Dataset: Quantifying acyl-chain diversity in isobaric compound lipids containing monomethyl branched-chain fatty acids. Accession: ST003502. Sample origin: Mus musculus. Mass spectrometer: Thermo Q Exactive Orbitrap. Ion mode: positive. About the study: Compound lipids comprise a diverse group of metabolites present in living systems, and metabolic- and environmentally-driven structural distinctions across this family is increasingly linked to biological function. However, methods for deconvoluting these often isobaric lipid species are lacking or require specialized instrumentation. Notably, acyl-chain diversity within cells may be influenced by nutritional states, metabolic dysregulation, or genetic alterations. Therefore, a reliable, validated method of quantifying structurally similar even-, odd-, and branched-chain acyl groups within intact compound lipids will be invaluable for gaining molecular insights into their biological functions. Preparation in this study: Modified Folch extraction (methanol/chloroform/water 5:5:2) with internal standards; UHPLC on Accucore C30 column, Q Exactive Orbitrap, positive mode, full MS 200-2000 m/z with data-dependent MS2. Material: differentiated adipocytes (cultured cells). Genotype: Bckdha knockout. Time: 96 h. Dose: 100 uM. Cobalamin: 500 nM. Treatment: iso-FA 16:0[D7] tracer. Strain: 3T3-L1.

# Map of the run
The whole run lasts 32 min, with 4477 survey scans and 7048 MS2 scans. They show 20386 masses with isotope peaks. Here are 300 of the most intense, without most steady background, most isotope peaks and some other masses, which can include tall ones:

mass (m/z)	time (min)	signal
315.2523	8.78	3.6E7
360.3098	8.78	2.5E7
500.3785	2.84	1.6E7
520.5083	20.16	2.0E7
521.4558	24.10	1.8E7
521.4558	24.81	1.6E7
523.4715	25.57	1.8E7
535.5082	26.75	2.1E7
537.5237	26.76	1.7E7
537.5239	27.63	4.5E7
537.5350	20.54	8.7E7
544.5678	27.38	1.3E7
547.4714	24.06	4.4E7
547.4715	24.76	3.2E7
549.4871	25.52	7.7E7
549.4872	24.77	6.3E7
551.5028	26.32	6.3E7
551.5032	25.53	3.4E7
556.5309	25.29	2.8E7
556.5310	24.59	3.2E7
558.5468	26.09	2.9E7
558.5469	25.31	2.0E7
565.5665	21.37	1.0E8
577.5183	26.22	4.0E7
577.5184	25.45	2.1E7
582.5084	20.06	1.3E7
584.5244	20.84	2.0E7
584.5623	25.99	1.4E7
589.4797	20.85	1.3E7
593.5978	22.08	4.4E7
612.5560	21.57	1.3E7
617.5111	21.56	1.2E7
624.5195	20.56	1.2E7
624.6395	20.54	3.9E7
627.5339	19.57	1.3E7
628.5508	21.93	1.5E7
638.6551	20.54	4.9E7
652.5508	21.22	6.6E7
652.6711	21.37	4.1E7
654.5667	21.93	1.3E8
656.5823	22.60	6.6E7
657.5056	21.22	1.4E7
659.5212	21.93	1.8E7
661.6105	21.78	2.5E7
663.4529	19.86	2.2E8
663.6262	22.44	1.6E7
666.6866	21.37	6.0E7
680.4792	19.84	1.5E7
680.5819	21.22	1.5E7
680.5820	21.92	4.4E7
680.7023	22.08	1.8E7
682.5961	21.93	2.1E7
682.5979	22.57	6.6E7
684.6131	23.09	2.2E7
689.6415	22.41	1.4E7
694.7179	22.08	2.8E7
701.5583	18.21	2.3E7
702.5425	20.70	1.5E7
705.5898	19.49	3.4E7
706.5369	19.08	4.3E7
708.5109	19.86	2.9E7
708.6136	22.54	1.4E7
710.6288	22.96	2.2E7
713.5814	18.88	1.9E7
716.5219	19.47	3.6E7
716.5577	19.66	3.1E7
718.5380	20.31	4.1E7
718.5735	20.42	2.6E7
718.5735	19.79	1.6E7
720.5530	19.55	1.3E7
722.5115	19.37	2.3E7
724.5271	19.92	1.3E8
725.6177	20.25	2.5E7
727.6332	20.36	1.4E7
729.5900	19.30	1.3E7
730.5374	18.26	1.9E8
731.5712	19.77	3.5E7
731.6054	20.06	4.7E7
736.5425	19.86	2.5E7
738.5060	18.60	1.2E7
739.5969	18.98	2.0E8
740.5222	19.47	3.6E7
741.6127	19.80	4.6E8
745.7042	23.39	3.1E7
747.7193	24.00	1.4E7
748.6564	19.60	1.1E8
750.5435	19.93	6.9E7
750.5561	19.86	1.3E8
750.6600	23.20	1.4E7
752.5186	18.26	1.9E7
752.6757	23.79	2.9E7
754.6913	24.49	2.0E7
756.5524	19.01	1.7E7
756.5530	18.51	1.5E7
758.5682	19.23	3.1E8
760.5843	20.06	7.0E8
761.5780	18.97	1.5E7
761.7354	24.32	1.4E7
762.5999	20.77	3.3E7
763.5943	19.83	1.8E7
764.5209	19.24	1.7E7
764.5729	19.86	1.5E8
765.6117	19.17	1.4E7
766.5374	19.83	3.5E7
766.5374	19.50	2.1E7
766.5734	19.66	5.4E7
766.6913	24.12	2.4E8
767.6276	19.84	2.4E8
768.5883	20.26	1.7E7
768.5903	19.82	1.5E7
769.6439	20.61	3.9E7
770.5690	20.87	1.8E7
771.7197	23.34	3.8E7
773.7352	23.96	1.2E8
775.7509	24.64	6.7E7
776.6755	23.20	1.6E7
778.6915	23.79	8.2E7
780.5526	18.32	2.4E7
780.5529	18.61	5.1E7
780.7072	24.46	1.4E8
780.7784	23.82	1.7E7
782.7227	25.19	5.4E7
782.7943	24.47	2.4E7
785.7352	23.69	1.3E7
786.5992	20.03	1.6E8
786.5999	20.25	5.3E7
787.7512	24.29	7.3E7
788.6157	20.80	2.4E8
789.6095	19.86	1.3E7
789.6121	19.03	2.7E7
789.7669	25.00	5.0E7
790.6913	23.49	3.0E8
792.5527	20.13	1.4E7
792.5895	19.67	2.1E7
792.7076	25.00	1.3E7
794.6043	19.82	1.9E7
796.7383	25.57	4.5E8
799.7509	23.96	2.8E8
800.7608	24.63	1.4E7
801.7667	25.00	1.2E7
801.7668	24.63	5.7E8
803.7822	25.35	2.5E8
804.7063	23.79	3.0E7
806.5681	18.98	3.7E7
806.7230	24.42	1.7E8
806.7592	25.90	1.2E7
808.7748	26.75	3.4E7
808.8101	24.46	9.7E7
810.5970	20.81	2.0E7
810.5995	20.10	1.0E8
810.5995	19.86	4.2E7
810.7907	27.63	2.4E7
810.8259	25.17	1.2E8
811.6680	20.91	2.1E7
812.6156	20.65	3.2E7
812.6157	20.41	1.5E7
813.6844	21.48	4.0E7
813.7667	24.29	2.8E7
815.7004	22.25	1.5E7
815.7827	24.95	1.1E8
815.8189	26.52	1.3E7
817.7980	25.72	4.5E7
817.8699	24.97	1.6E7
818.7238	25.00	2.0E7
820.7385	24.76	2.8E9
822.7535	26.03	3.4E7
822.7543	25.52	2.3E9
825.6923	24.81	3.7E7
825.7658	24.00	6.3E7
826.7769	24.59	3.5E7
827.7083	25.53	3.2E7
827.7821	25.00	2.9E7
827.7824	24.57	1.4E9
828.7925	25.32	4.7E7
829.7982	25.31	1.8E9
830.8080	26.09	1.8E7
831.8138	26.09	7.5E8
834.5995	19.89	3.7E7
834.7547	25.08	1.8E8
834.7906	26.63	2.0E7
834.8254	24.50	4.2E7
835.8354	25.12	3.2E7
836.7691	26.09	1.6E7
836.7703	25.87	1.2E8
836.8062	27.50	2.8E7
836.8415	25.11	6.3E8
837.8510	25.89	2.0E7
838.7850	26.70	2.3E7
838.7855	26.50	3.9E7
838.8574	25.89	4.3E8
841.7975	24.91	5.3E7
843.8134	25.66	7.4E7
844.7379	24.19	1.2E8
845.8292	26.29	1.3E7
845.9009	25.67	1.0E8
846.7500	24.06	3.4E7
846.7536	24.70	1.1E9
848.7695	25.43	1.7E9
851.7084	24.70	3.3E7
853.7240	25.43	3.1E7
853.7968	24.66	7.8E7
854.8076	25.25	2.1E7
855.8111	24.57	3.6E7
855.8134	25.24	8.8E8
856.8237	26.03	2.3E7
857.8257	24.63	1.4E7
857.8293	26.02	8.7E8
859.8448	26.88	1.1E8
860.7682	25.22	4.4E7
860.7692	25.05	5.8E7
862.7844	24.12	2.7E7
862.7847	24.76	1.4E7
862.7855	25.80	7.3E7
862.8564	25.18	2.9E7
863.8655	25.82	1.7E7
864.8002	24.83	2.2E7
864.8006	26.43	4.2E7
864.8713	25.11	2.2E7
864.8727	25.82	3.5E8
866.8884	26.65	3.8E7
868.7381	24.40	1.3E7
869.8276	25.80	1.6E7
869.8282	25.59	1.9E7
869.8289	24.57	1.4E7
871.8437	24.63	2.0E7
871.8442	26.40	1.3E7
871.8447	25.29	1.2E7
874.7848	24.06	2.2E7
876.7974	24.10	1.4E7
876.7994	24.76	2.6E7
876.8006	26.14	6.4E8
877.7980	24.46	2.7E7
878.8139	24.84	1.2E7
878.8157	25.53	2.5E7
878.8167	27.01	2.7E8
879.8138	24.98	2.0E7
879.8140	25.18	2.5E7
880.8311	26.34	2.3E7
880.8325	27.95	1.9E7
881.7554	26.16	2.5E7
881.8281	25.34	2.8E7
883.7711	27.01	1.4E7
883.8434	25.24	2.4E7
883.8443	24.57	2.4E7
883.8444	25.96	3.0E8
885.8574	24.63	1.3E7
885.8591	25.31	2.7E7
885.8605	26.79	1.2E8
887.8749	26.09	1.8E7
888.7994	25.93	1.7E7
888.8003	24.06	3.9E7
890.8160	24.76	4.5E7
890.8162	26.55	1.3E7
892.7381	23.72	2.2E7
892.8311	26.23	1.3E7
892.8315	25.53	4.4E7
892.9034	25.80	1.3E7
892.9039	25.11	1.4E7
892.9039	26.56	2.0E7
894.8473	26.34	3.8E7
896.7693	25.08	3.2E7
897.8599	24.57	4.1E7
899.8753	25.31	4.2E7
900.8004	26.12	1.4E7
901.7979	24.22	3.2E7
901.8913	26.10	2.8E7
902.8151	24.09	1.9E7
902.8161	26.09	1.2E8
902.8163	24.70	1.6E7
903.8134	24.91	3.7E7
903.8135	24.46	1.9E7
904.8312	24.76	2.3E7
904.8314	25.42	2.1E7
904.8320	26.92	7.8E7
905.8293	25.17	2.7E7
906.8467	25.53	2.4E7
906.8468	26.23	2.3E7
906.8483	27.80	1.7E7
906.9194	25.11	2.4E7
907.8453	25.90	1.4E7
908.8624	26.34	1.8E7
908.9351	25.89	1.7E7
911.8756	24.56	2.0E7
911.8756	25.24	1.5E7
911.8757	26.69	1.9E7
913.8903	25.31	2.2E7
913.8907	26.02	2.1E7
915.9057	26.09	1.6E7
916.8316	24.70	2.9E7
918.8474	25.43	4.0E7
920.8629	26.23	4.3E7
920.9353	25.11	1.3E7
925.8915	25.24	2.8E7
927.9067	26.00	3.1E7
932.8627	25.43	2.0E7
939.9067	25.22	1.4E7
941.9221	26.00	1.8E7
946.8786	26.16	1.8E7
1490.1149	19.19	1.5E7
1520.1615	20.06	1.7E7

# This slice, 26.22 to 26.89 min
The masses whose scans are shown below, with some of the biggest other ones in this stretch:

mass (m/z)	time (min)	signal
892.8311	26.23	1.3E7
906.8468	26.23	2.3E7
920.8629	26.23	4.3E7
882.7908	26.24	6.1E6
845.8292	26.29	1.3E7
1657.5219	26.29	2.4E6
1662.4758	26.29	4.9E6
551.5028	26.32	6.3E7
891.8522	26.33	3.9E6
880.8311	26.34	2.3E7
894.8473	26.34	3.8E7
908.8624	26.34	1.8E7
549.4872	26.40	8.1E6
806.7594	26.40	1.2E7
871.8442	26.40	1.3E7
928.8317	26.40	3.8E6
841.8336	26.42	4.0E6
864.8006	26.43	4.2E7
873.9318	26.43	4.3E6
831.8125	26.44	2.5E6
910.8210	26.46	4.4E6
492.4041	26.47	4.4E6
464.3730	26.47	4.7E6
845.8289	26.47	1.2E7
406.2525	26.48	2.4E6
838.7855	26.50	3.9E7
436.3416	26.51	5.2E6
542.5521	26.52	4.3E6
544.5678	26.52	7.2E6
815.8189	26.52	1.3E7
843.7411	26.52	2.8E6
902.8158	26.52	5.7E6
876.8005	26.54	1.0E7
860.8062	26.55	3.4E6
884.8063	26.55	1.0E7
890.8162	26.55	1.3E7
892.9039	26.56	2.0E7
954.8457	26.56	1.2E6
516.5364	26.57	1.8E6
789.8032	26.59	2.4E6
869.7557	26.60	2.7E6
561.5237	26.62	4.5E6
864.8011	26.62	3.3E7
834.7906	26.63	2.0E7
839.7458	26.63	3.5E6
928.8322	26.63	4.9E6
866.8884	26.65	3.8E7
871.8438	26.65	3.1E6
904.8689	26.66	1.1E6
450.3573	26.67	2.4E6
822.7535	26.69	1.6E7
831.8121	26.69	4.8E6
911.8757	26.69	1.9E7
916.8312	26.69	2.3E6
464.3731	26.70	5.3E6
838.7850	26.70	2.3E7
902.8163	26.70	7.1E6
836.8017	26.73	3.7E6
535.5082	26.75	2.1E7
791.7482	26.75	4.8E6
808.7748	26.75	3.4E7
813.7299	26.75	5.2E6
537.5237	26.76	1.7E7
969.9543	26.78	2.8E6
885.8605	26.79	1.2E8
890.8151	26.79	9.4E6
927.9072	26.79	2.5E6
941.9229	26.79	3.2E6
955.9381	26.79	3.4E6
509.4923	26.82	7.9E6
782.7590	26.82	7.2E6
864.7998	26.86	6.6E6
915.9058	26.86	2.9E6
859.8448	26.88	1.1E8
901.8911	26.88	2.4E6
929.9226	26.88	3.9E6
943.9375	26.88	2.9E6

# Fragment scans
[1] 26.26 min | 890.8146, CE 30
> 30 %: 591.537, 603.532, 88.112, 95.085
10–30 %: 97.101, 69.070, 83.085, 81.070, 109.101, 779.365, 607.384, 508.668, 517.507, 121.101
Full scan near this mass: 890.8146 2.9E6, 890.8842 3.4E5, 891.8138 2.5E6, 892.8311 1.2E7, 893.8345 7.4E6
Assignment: Ion formula C56H108NO6+; adduct and structure open. Likely class: Glycerolipids.
Annotated peaks: 603.532 = C39H71O4+ | 121.101 = C9H13+ | 109.101 = C8H13+ | 97.101 = C7H13+ | 95.085 = C7H11+ | 83.085 = C6H11+ | 81.070 = C6H9+ | 69.070 = C5H9+

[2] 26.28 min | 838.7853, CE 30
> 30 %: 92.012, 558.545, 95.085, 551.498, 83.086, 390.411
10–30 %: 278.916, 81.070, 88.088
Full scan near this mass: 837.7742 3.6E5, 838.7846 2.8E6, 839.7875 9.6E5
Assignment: Best ion formula, uncertain: C52H104NO6+. Likely class: Glycerolipids.
Annotated peaks: 558.545 = C34H72NO4+ | 95.085 = C7H11+ | 83.086 = C6H11+ | 81.070 = C6H9+

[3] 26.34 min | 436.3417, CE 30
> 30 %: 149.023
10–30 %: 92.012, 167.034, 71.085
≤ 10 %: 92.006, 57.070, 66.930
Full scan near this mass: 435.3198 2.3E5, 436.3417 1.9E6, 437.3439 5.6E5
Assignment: C26H46NO4+; most likely C26H42O4 as [M+NH4]+. No structure assigned. Likely class: Benzene and substituted derivatives.
Annotated peaks: 167.034 = C8H7O4+ | 149.023 = C8H5O3+ | 71.085 = C5H11+ | 57.070 = C4H9+
Candidates for C26H42O4 [M+NH4]+, with the chance of each: 11% Dinonyl phthalate, CCCCCCCCCOC(=O)c1ccccc1C(=O)OCCCCCCCCC | 5% Octyl decyl phthalate, CCCCCCCCCCOC(=O)c1ccccc1C(=O)OCCCCCCCC | 4% 1-O-heptyl 2-O-undecyl benzene-1,2-dicarboxylate, CCCCCCCCCCCOC(=O)c1ccccc1C(=O)OCCCCCCC | 3% bis(2-ethylheptyl) benzene-1,2-dicarboxylate, CCCCCC(CC)COC(=O)c1ccccc1C(=O)OCC(CC)CCCCC | 77% something else

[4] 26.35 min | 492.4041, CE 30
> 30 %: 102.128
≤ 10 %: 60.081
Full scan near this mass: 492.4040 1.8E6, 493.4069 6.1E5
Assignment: Best ion formula, uncertain: C30H54NO4+.

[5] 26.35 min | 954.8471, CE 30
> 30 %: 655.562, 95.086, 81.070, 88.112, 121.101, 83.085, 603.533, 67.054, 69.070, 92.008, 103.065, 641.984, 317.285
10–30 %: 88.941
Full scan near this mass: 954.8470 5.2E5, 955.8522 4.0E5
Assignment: Ion formula C61H112NO6+; adduct and structure open. Likely class: Glycerolipids.
Annotated peaks: 655.562 = C43H75O4+ | 603.533 = C39H71O4+ | 121.101 = C9H13+ | 95.086 = C7H11+ | 83.085 = C6H11+ | 81.070 = C6H9+ | 69.070 = C5H9+ | 67.054 = C5H7+

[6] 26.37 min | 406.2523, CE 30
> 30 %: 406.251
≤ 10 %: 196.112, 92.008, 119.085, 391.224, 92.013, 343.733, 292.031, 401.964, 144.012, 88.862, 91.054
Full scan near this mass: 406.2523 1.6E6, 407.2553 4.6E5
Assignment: [M+H]+ of C30H31N; best candidate, uncertain: diAMS, CC(C)(c1ccccc1)c1ccc(Nc2ccc(C(C)(C)c3ccccc3)cc2)cc1.

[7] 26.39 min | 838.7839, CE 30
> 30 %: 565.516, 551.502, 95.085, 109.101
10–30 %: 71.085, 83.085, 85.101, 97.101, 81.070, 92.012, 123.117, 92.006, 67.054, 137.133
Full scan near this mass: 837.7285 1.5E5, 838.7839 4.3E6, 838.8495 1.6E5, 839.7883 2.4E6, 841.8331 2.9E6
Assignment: Level 3: TG 49:0 | C52H100O6 | [M+NH4]+. Only the total of carbons and double bonds is known.
Annotated peaks: 565.516 = C36H69O4+ | 551.502 = C35H67O4+ | 137.133 = C10H17+ | 123.117 = C9H15+ | 109.101 = C8H13+ | 97.101 = C7H13+ | 95.085 = C7H11+ | 85.101 = C6H13+ | 83.085 = C6H11+ | 81.070 = C6H9+ | 71.085 = C5H11+ | 67.054 = C5H7+

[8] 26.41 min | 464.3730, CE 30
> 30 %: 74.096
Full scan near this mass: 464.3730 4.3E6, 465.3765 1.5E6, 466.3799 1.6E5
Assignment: Best ion formula, uncertain: C28H50NO4+.
Annotated peaks: 74.096 = C4H12N+

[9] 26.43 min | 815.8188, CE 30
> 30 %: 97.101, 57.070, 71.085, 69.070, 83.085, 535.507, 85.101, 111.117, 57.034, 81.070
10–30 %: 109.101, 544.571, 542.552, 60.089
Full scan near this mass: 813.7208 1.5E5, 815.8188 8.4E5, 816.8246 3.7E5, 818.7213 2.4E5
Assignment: By mass alone: 111.117 C8H15+, 109.101 C8H13+, 97.101 C7H13+, 85.101 C6H13+, 83.085 C6H11+, 81.070 C6H9+, 71.085 C5H11+, 69.070 C5H9+, 57.070 C4H9+, 57.034 C3H5O+. No formula scored well. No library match.

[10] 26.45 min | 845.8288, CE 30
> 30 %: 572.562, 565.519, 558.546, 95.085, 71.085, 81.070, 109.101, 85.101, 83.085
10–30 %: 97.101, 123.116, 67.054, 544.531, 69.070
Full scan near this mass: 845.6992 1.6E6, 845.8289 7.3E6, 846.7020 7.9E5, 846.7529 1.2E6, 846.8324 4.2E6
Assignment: By mass alone: 123.116 C9H15+, 109.101 C8H13+, 97.101 C7H13+, 95.085 C7H11+, 85.101 C6H13+, 83.085 C6H11+, 81.070 C6H9+, 71.085 C5H11+, 69.070 C5H9+, 67.054 C5H7+. No formula scored well. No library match.

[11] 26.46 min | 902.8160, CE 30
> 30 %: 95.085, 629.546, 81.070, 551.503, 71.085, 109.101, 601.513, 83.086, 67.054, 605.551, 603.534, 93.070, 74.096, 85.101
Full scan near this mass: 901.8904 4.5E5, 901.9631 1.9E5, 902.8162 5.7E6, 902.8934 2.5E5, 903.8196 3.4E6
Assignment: Ion formula C57H108NO6+; adduct and structure open. Likely class: Glycerolipids.
Annotated peaks: 605.551 = C39H73O4+ | 603.534 = C39H71O4+ | 551.503 = C35H67O4+ | 109.101 = C8H13+ | 95.085 = C7H11+ | 93.070 = C7H9+ | 85.101 = C6H13+ | 83.086 = C6H11+ | 81.070 = C6H9+ | 71.085 = C5H11+ | 67.054 = C5H7+

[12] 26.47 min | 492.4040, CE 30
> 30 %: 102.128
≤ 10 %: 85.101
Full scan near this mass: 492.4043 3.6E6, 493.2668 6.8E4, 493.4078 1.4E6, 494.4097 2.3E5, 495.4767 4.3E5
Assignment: Best ion formula, uncertain: C30H54NO4+.

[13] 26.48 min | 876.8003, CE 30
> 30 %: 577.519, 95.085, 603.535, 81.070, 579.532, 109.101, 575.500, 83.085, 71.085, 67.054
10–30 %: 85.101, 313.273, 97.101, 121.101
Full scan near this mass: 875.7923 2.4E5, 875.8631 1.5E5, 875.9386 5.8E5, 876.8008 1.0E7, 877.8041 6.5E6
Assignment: Lipid: TG 52:2 (C55H102O6, [M+NH4]+).
Annotated peaks: 603.535 = C39H71O4+ | 579.532 = C37H71O4+ | 577.519 = C37H69O4+ | 575.500 = C37H67O4+ | 313.273 = C19H37O3+ | 121.101 = C9H13+ | 109.101 = C8H13+ | 97.101 = C7H13+ | 95.085 = C7H11+ | 85.101 = C6H13+ | 83.085 = C6H11+ | 81.070 = C6H9+ | 71.085 = C5H11+ | 67.054 = C5H7+

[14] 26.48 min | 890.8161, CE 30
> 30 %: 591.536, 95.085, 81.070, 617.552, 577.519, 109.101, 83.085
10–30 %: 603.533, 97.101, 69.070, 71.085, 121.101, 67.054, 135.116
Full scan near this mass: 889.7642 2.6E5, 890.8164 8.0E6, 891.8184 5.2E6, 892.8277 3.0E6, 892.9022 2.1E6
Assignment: triacylglycerol; TG 53:2; C56H104O6; [M+NH4]+.
Annotated peaks: 617.552 = C40H73O4+ | 603.533 = C39H71O4+ | 591.536 = C38H71O4+ | 577.519 = C37H69O4+ | 135.116 = C10H15+ | 121.101 = C9H13+ | 109.101 = C8H13+ | 97.101 = C7H13+ | 95.085 = C7H11+ | 83.085 = C6H11+ | 81.070 = C6H9+ | 71.085 = C5H11+ | 69.070 = C5H9+ | 67.054 = C5H7+

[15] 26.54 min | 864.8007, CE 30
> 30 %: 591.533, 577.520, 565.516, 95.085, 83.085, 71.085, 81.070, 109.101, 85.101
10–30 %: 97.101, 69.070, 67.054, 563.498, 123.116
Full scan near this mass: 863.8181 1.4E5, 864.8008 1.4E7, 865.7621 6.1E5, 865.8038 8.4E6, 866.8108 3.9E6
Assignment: [M+NH4]+ of TG 51:1, C54H102O6 (rule-based lipid annotation).
Annotated peaks: 591.533 = C38H71O4+ | 577.520 = C37H69O4+ | 565.516 = C36H69O4+ | 123.116 = C9H15+ | 109.101 = C8H13+ | 97.101 = C7H13+ | 95.085 = C7H11+ | 85.101 = C6H13+ | 83.085 = C6H11+ | 81.070 = C6H9+ | 71.085 = C5H11+ | 69.070 = C5H9+ | 67.054 = C5H7+

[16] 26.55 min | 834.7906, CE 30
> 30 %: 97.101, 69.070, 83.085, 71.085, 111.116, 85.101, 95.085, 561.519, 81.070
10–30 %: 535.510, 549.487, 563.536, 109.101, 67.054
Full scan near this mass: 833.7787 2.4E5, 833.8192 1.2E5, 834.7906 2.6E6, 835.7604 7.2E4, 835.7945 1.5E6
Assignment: Best ion formula, uncertain: C53H104NO5+.
Annotated peaks: 549.487 = C35H65O4+ | 111.116 = C8H15+ | 109.101 = C8H13+ | 97.101 = C7H13+ | 95.085 = C7H11+ | 85.101 = C6H13+ | 83.085 = C6H11+ | 81.070 = C6H9+ | 71.085 = C5H11+ | 69.070 = C5H9+ | 67.054 = C5H7+

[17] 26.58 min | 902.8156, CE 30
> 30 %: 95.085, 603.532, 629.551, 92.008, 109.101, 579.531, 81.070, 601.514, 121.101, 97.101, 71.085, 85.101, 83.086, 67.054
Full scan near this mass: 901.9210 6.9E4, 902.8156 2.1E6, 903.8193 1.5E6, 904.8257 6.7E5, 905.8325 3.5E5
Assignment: Ion formula C57H108NO6+; adduct and structure open. Likely class: Glycerolipids.
Annotated peaks: 629.551 = C41H73O4+ | 603.532 = C39H71O4+ | 579.531 = C37H71O4+ | 121.101 = C9H13+ | 109.101 = C8H13+ | 97.101 = C7H13+ | 95.085 = C7H11+ | 85.101 = C6H13+ | 83.086 = C6H11+ | 81.070 = C6H9+ | 71.085 = C5H11+ | 67.054 = C5H7+

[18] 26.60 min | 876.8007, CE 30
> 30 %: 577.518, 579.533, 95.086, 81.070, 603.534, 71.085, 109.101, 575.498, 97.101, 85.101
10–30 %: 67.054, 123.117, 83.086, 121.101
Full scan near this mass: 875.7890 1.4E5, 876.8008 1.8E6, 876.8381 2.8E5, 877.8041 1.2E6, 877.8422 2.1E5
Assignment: Ion formula C55H106NO6+; adduct and structure open. Likely class: Glycerolipids.
Annotated peaks: 603.534 = C39H71O4+ | 579.533 = C37H71O4+ | 577.518 = C37H69O4+ | 123.117 = C9H15+ | 121.101 = C9H13+ | 109.101 = C8H13+ | 97.101 = C7H13+ | 95.086 = C7H11+ | 85.101 = C6H13+ | 83.086 = C6H11+ | 81.070 = C6H9+ | 71.085 = C5H11+ | 67.054 = C5H7+

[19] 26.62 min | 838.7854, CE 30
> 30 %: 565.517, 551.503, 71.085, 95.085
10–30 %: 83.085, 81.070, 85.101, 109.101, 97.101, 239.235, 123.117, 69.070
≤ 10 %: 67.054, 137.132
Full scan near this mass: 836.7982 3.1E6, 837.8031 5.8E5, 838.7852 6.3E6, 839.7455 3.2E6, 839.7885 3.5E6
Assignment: Level 3: TG 49:0 | C52H100O6 | [M+NH4]+.
Annotated peaks: 565.517 = C36H69O4+ | 551.503 = C35H67O4+ | 137.132 = C10H17+ | 123.117 = C9H15+ | 109.101 = C8H13+ | 97.101 = C7H13+ | 95.085 = C7H11+ | 85.101 = C6H13+ | 83.085 = C6H11+ | 81.070 = C6H9+ | 71.085 = C5H11+ | 69.070 = C5H9+ | 67.054 = C5H7+

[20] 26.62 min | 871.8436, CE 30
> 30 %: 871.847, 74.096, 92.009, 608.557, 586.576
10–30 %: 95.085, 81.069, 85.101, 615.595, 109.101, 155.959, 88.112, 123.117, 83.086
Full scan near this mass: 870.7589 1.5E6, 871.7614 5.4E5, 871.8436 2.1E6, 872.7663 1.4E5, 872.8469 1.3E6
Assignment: By mass alone: 123.117 C9H15+, 109.101 C8H13+, 95.085 C7H11+, 88.112 C5H14N+, 85.101 C6H13+, 83.086 C6H11+, 81.069 C6H9+, 74.096 C4H12N+. No formula scored well. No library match.

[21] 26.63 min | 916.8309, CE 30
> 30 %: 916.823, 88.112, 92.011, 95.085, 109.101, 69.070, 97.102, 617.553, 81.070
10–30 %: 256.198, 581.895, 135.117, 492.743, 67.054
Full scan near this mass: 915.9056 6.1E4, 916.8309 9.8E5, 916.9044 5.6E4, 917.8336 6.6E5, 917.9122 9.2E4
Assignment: By mass alone: 135.117 C10H15+, 109.101 C8H13+, 97.102 C7H13+, 95.085 C7H11+, 88.112 C5H14N+, 81.070 C6H9+, 69.070 C5H9+, 67.054 C5H7+. No formula scored well. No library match.

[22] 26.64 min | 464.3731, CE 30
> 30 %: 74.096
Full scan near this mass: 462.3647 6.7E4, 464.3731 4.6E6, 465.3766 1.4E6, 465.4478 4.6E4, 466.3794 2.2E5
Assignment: Best ion formula, uncertain: C28H50NO4+.
Annotated peaks: 74.096 = C4H12N+

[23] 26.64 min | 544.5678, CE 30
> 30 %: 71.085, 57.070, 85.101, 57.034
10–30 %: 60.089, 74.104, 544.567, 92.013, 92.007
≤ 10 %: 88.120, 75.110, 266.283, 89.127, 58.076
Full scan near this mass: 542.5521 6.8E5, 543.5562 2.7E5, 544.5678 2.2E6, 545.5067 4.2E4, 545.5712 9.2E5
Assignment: By mass alone: 85.101 C6H13+, 71.085 C5H11+, 57.070 C4H9+, 57.034 C3H5O+. No formula scored well. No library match.

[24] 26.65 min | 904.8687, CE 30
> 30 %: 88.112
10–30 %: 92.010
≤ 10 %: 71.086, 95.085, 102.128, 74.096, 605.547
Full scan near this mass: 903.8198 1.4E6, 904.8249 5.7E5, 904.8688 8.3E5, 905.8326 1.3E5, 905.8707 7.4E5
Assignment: Best ion formula, uncertain: C58H114NO5+.
Annotated peaks: 95.085 = C7H11+ | 71.086 = C5H11+

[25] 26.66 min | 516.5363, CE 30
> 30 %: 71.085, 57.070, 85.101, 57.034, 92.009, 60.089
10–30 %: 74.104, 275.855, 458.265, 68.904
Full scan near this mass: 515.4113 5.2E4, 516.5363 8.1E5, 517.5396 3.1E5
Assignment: By mass alone: 85.101 C6H13+, 71.085 C5H11+, 57.070 C4H9+, 57.034 C3H5O+. No formula scored well. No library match.

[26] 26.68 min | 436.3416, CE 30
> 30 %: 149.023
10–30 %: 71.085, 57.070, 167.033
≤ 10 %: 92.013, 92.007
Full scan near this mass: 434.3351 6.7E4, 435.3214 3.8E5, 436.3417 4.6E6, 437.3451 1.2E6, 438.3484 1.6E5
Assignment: C26H46NO4+; most likely C26H42O4 as [M+NH4]+. No structure assigned. Likely class: Benzene and substituted derivatives.
Annotated peaks: 167.033 = C8H7O4+ | 149.023 = C8H5O3+ | 71.085 = C5H11+ | 57.070 = C4H9+
Candidates for C26H42O4 [M+NH4]+, with the chance of each: 11% Dinonyl phthalate, CCCCCCCCCOC(=O)c1ccccc1C(=O)OCCCCCCCCC | 5% Octyl decyl phthalate, CCCCCCCCCCOC(=O)c1ccccc1C(=O)OCCCCCCCC | 4% 1-O-heptyl 2-O-undecyl benzene-1,2-dicarboxylate, CCCCCCCCCCCOC(=O)c1ccccc1C(=O)OCCCCCCC | 3% bis(2-ethylheptyl) benzene-1,2-dicarboxylate, CCCCCC(CC)COC(=O)c1ccccc1C(=O)OCC(CC)CCCCC | 77% something else

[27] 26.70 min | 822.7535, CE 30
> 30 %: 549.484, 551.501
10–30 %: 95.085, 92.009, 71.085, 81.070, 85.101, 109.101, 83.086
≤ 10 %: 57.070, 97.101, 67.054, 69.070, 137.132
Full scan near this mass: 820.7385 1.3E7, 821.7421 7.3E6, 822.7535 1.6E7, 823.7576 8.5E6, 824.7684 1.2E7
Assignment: Level 3: TG 48:1 | C51H96O6 | [M+NH4]+. Only the total of carbons and double bonds is known.
Annotated peaks: 551.501 = C35H67O4+ | 549.484 = C35H65O4+ | 137.132 = C10H17+ | 109.101 = C8H13+ | 97.101 = C7H13+ | 95.085 = C7H11+ | 85.101 = C6H13+ | 83.086 = C6H11+ | 81.070 = C6H9+ | 71.085 = C5H11+ | 69.070 = C5H9+ | 67.054 = C5H7+ | 57.070 = C4H9+

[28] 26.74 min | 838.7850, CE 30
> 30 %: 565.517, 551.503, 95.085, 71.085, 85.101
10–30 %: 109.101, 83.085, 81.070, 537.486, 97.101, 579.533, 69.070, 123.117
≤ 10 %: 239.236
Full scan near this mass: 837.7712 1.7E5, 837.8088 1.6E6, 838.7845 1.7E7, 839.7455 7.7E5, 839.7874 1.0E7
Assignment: Level 3: TG 49:0 | C52H100O6 | [M+NH4]+.
Annotated peaks: 579.533 = C37H71O4+ | 565.517 = C36H69O4+ | 551.503 = C35H67O4+ | 537.486 = C34H65O4+ | 239.236 = C16H31O+ | 123.117 = C9H15+ | 109.101 = C8H13+ | 97.101 = C7H13+ | 95.085 = C7H11+ | 85.101 = C6H13+ | 83.085 = C6H11+ | 81.070 = C6H9+ | 71.085 = C5H11+ | 69.070 = C5H9+

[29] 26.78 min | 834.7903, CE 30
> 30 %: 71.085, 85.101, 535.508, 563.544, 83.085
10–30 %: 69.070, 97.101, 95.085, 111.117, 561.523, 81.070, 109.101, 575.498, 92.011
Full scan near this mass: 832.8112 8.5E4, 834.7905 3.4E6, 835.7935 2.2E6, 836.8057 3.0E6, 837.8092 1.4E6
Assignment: C53H104NO5+; most likely C53H100O5 as [M+NH4]+. No structure assigned. Likely class: Glycerolipids.
Annotated peaks: 561.523 = C37H69O3+ | 535.508 = C35H67O3+ | 111.117 = C8H15+ | 109.101 = C8H13+ | 97.101 = C7H13+ | 95.085 = C7H11+ | 85.101 = C6H13+ | 83.085 = C6H11+ | 81.070 = C6H9+ | 71.085 = C5H11+ | 69.070 = C5H9+

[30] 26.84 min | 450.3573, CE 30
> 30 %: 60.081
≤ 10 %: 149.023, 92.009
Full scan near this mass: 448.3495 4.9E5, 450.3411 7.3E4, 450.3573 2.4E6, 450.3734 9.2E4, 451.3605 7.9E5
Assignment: Ion formula C27H48NO4+; adduct and structure open.
Annotated peaks: 149.023 = C8H5O3+ | 60.081 = C3H10N+

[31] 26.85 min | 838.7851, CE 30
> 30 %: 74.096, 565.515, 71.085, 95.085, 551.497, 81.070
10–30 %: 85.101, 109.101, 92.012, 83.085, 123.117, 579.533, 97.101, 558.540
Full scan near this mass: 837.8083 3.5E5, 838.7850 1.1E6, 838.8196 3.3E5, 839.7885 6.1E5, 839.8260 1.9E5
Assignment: Ion formula C52H104NO6+; adduct and structure open. Likely class: Glycerolipids.
Annotated peaks: 579.533 = C37H71O4+ | 123.117 = C9H15+ | 109.101 = C8H13+ | 97.101 = C7H13+ | 95.085 = C7H11+ | 85.101 = C6H13+ | 83.085 = C6H11+ | 81.070 = C6H9+ | 71.085 = C5H11+

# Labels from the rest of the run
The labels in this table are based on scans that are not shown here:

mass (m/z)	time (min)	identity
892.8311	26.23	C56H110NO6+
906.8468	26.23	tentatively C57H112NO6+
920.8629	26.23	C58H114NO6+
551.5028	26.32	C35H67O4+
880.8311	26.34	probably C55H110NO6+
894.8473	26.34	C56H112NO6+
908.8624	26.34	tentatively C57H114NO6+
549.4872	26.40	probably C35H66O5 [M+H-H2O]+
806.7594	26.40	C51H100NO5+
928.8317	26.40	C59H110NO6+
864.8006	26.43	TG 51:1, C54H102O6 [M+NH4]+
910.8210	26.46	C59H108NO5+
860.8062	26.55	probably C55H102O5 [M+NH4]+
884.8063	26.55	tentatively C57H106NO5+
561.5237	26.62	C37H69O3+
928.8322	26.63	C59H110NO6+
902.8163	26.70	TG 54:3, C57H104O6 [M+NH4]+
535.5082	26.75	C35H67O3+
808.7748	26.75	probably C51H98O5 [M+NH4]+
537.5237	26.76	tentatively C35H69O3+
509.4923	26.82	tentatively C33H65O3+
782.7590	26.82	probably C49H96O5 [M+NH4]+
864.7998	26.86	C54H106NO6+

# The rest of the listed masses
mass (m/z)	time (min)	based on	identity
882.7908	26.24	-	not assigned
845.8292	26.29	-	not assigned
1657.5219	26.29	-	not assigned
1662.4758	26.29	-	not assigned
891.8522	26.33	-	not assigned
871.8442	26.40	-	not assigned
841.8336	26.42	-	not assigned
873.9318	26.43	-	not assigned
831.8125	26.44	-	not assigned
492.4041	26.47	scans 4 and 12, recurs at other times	tentatively C30H54NO4+ (perhaps background, or a peak's tail)
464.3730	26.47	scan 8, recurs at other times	tentatively C28H50NO4+ (perhaps background, or a peak's tail)
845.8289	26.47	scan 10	not assigned
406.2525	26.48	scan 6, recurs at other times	tentatively diAMS, C30H31N [M+H]+, usually a lab contaminant (perhaps background, or a peak's tail)
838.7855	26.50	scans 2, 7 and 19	TG 49:0, C52H100O6 [M+NH4]+
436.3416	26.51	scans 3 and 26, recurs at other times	probably C26H42O4 [M+NH4]+ (perhaps background, or a peak's tail)
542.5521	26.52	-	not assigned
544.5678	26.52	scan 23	not assigned
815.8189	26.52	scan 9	not assigned
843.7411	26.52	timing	probably [M+Na]+ of the molecule that gives 838.7855 (TG 49:0)
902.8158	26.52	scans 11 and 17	C57H108NO6+
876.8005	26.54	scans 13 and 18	TG 52:2, C55H102O6 [M+NH4]+
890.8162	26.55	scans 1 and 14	TG 53:2, C56H104O6 [M+NH4]+
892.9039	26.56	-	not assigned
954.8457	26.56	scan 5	C61H112NO6+
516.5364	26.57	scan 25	not assigned
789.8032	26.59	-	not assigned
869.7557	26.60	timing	probably [M+Na]+ of the molecule that gives 864.8011 (TG 51:1)
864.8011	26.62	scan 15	TG 51:1, C54H102O6 [M+NH4]+
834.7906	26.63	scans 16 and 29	probably C53H100O5 [M+NH4]+
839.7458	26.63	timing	probably [M+Na]+ of the molecule that gives 834.7906 (C53H100O5)
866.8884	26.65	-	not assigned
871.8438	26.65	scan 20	not assigned
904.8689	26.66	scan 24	tentatively C58H114NO5+
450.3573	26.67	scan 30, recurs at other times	C27H48NO4+ (perhaps background, or a peak's tail)
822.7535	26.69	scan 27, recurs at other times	TG 48:1, C51H96O6 [M+NH4]+ (perhaps background, or a peak's tail)
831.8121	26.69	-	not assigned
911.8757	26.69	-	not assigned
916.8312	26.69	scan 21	not assigned
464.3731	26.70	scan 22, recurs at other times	tentatively C28H50NO4+ (perhaps background, or a peak's tail)
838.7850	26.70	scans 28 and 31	TG 49:0, C52H100O6 [M+NH4]+
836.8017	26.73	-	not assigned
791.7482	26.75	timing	probably [M+H]+ of the molecule that gives 808.7748 (C51H98O5)
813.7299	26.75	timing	probably [M+Na]+ of the molecule that gives 808.7748 (C51H98O5)
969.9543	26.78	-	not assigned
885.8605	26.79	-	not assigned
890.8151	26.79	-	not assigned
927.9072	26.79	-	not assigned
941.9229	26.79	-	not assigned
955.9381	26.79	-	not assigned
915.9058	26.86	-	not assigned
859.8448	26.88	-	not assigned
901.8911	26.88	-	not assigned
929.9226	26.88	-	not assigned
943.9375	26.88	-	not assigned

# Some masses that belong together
- At 26.50 min, 2 masses probably come from one molecule, TG 49:0 (C52H100O6): 838.7855 [M+NH4]+ and 843.7411 [M+Na]+.
- At 26.62 min, 2 masses probably come from one molecule, TG 51:1 (C54H102O6): 864.8011 [M+NH4]+ and 869.7557 [M+Na]+.
- At 26.63 min, 2 masses probably come from one molecule, C53H100O5: 834.7906 [M+NH4]+ and 839.7458 [M+Na]+.
- At 26.75 min, 3 masses probably come from one molecule, C51H98O5: 808.7748 [M+NH4]+, 791.7482 [M+H]+ and 813.7299 [M+Na]+.